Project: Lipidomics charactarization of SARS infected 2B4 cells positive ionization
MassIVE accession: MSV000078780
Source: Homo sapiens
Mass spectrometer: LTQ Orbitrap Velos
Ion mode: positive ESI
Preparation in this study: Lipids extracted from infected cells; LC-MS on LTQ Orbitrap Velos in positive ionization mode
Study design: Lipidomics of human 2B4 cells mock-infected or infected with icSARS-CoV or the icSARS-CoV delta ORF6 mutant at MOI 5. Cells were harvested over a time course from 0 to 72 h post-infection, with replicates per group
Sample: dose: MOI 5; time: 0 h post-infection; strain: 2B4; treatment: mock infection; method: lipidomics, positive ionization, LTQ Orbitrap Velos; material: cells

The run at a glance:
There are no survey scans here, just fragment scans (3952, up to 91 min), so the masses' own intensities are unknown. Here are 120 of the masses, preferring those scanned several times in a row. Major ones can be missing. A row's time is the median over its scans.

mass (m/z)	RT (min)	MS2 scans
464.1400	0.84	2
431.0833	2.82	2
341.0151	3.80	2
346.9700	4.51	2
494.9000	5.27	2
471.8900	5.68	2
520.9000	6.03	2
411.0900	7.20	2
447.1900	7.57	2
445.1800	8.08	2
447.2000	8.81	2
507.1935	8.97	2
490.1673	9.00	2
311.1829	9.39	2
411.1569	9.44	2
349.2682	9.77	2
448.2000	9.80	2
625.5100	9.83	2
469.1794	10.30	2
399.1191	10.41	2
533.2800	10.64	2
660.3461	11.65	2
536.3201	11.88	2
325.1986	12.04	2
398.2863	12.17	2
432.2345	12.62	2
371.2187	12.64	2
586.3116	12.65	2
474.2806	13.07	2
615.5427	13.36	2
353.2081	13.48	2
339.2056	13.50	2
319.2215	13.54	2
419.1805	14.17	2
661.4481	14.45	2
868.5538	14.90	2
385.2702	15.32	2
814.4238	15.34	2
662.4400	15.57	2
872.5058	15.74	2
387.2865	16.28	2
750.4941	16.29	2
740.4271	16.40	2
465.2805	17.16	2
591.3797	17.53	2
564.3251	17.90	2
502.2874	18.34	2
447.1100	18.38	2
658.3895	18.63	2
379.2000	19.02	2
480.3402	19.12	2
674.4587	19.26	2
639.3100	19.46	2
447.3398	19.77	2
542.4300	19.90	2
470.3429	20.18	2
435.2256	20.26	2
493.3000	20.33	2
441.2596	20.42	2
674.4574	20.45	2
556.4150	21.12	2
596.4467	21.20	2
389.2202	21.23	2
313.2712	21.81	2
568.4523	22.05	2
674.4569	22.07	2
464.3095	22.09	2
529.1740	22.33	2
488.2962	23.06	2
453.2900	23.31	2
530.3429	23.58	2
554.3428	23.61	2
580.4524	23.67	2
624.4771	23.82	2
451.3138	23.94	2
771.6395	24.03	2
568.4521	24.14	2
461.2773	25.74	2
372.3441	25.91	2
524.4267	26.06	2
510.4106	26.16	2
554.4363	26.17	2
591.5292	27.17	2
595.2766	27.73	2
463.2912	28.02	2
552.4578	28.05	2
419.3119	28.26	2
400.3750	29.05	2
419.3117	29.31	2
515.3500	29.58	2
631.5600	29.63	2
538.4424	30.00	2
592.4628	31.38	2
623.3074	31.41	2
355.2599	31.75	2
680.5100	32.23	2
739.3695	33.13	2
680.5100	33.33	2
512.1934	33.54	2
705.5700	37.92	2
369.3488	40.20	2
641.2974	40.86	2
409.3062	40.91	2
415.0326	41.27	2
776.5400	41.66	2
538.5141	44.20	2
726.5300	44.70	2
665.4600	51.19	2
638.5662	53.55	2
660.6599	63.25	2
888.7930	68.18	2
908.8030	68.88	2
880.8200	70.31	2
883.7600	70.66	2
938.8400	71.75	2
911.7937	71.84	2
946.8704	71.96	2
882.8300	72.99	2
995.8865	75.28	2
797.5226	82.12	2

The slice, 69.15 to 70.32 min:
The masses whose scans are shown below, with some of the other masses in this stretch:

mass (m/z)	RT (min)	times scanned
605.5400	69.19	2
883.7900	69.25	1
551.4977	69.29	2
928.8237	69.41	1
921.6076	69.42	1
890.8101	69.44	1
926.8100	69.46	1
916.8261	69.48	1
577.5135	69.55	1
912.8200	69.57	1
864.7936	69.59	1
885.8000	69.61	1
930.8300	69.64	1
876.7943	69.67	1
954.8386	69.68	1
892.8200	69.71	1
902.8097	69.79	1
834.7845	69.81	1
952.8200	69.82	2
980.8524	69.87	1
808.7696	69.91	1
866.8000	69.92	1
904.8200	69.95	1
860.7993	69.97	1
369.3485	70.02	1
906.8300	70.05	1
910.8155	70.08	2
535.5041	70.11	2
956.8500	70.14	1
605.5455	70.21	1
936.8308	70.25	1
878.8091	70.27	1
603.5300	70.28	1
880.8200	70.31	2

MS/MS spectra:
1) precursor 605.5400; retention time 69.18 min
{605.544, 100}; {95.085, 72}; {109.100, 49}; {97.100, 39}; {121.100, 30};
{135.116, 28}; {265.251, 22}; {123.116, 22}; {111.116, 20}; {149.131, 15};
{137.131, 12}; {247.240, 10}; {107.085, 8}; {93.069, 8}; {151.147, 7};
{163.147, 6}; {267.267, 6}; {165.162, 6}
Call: Small ions: 165.162 C12H21+, 163.147 C12H19+, 151.147 C11H19+, 149.131 C11H17+, 137.131 C10H17+, 135.116 C10H15+, 123.116 C9H15+, 121.100 C9H13+, 111.116 C8H15+, 109.100 C8H13+, 107.085 C8H11+, 97.100 C7H13+, 95.085 C7H11+, 93.069 C7H9+. Ranked ion formulas (unconfirmed): C34H73N2O6+, score 0.36. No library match.

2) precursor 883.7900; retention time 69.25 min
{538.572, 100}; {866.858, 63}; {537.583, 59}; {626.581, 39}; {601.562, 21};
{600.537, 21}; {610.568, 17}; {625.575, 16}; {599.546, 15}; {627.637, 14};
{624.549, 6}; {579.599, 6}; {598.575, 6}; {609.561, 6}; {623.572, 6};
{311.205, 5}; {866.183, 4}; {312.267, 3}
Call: Ion formula probably C57H104NO5+. What was isolated is the M+1 isotope of that ion.

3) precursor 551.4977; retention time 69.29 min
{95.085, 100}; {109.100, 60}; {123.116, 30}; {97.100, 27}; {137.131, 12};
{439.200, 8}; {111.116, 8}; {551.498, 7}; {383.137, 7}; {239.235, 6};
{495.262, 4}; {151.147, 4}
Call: Composition C35H67O4+; not identified further. Estimated probability 1.00.
Peak assignments: 95.085 C7H11+; 97.100 C7H13+; 109.100 C8H13+; 111.116 C8H15+; 123.116 C9H15+; 137.131 C10H17+; 239.235 C16H31O+; 551.498 C35H67O4+ (precursor)

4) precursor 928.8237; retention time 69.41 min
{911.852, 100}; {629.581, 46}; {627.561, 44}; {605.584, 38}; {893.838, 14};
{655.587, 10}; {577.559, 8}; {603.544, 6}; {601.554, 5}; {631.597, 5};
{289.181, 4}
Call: Composition C59H110NO6+; not identified further. A better scan would help confirm this.

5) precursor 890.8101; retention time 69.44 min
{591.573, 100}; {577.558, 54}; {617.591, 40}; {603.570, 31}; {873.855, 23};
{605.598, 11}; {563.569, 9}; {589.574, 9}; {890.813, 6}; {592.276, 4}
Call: Ion formula probably C56H108NO6+. A better scan would help confirm this.

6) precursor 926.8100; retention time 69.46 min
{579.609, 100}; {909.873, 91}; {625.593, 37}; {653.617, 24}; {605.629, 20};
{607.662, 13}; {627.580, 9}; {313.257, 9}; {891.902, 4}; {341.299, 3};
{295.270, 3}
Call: Composition C59H108NO6+; not identified further. A better scan would help confirm this.

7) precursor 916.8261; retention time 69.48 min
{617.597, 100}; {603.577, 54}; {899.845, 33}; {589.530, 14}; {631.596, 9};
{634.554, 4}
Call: Ion formula probably C58H110NO6+.

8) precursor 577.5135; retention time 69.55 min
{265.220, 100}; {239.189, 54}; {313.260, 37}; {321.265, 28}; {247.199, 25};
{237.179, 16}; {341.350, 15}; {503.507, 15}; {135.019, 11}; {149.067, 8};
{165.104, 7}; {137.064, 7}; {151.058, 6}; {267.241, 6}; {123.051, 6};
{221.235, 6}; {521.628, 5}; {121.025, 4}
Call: Ion formula probably C37H69O4+. A better scan would help confirm this.

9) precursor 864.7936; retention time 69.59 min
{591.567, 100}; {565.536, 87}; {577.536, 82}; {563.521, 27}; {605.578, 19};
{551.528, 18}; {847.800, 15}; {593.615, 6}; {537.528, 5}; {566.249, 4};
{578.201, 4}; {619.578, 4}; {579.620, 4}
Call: Ion formula probably C54H106NO6+. Estimated probability 0.70.
Peak assignments: 591.567 C39H75O3+

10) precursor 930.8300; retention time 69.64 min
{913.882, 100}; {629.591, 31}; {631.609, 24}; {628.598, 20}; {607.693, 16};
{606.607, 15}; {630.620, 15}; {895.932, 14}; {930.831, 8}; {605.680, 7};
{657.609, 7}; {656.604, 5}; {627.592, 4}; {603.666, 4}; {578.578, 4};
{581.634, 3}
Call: Ion formula probably C59H110NO6+. What was isolated is the M+2 isotope of that ion.

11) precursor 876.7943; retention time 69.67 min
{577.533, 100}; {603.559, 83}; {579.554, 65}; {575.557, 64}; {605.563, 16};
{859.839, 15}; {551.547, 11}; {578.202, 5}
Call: Composition C55H106NO6+; not identified further. A better scan would help confirm this.

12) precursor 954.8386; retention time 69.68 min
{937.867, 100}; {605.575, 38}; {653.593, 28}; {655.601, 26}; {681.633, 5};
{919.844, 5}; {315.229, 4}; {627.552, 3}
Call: Ion formula probably C61H112NO6+. A better scan would help confirm this. Some main peaks are unassigned, so the spectrum may be mixed.

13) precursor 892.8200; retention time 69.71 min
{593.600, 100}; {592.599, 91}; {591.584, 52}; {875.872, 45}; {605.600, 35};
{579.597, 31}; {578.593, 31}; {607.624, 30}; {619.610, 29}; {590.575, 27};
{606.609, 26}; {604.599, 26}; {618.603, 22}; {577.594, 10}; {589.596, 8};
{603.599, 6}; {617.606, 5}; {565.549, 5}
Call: Ion formula probably C56H110NO6+. A better scan would help confirm this.

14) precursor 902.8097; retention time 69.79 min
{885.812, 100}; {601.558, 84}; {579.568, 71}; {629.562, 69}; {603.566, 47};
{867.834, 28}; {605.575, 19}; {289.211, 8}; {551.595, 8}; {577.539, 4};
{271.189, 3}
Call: Composition C57H108NO6+; not identified further. Estimated probability 0.97.
Peak assignments: 579.568 C38H75O3+; 603.566 C40H75O3+; 885.812 C57H107NO5+•

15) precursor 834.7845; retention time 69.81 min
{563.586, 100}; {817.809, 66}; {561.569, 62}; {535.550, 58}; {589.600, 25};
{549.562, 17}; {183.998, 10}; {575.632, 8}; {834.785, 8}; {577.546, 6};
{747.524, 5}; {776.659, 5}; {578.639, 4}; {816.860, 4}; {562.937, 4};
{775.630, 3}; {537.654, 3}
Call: Ion formula probably C53H104NO5+. A better scan would help confirm this.

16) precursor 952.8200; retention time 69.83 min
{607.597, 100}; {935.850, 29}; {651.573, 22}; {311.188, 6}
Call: Composition C61H110NO6+; not identified further. Estimated probability 0.97. Class: Glycerolipids. A better scan would help confirm this.
Peak assignments: 607.597 C40H79O3+

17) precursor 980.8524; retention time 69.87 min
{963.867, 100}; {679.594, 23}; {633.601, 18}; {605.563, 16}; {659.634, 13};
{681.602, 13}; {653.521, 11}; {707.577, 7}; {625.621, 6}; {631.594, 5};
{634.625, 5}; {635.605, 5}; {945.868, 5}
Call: Ion formula probably C63H114NO6+. A better scan would help confirm this.

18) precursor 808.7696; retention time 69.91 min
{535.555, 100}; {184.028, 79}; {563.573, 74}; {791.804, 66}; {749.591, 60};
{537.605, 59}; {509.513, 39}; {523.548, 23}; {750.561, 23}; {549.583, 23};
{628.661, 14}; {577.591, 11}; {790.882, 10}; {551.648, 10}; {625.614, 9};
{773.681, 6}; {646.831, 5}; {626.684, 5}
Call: Ion formula probably C51H102NO5+. A better scan would help confirm this.

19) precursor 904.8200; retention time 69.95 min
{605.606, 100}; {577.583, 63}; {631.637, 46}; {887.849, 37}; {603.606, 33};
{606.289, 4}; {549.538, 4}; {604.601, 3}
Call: Ion formula probably C57H110NO6+. A better scan would help confirm this. Estimated probability 0.76.
Peak assignments: 603.606 C41H79O2+; 631.637 C43H83O2+

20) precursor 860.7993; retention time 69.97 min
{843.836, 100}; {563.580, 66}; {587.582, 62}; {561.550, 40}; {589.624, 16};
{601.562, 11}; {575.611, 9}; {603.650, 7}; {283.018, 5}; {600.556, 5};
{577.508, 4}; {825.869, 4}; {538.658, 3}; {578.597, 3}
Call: Composition C55H106NO5+; not identified further. A better scan would help confirm this.

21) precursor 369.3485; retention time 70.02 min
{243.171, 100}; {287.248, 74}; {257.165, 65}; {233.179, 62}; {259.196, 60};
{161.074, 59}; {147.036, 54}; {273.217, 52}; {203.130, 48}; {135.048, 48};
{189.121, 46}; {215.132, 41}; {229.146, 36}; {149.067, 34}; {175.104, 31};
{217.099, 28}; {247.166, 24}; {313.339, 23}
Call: Composition C27H45+; not identified further. A better scan would help confirm this. Some main peaks are unassigned, so the spectrum may be mixed.

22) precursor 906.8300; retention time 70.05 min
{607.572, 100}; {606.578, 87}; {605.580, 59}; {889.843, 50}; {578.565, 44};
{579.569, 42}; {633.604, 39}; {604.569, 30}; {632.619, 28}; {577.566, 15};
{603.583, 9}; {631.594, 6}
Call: Ion formula probably C57H110NO6+. What was isolated is the M+2 isotope of that ion.

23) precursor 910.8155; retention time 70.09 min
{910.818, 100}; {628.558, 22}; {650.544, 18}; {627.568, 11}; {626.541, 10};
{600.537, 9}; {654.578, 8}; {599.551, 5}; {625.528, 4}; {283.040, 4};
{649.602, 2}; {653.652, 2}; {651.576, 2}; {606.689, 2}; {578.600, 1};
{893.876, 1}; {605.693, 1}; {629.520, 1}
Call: Ion formula probably C59H108NO5+. A better scan would help confirm this.

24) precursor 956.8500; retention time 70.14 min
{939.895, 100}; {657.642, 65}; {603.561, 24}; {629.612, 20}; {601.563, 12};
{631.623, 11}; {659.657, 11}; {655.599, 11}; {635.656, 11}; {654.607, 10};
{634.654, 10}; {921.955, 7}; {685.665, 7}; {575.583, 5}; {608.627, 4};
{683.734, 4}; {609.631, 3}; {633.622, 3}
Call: Ion formula probably C61H114NO6+. A better scan would help confirm this.

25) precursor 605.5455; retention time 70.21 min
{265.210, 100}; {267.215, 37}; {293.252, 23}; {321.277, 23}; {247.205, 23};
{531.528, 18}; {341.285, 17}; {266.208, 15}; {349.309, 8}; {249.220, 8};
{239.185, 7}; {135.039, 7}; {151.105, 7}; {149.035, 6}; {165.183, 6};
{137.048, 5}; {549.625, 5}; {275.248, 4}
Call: Ion formula probably C39H73O4+.

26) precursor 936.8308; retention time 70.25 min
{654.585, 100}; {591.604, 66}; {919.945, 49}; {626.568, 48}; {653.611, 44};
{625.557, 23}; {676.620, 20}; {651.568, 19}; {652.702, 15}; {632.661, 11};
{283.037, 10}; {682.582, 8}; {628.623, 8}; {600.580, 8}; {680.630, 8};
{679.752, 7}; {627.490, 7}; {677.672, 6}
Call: Ion formula probably C61H110NO5+. A better scan would help confirm this.

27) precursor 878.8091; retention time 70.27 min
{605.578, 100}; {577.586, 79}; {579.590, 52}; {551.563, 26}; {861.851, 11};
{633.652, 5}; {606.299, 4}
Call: Ion formula probably C55H108NO6+. A better scan would help confirm this.

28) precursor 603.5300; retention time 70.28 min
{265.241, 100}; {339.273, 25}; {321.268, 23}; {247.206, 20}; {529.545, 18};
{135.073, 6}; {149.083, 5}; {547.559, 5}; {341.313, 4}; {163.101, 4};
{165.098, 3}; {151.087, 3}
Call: Composition C39H71O4+; not identified further. A better scan would help confirm this.

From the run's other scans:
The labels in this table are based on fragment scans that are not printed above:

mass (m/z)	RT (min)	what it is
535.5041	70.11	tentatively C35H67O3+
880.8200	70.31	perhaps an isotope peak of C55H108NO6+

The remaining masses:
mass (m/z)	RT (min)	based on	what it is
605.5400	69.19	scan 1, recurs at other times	unknown (perhaps background, or a peak's tail)
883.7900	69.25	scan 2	perhaps an isotope peak of C57H104NO5+
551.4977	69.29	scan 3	C35H67O4+
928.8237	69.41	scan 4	probably C59H110NO6+
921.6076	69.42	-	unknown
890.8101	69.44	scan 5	tentatively C56H108NO6+
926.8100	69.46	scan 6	probably C59H108NO6+
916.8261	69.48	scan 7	tentatively C58H110NO6+
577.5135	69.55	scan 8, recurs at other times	tentatively C37H69O4+ (perhaps background, or a peak's tail)
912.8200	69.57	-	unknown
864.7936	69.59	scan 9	tentatively C54H106NO6+
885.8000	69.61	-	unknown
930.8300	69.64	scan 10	perhaps an isotope peak of C59H110NO6+
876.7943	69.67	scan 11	probably C55H106NO6+
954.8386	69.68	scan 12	tentatively C61H112NO6+ (the spectrum may be mixed)
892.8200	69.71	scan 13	tentatively C56H110NO6+
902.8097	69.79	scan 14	C57H108NO6+
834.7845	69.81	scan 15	tentatively C53H104NO5+
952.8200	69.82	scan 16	probably C61H110NO6+
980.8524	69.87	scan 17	tentatively C63H114NO6+
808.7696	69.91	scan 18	tentatively C51H102NO5+
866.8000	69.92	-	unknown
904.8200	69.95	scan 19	tentatively C57H110NO6+
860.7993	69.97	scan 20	probably C55H106NO5+
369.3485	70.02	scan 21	probably C27H45+ (the spectrum may be mixed)
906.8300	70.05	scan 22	perhaps an isotope peak of C57H110NO6+
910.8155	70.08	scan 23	tentatively C59H108NO5+
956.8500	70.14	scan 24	tentatively C61H114NO6+
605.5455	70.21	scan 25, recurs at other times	tentatively C39H73O4+ (perhaps background, or a peak's tail)
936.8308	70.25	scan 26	tentatively C61H110NO5+
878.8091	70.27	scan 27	tentatively C55H108NO6+
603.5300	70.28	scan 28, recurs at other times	probably C39H71O4+ (perhaps background, or a peak's tail)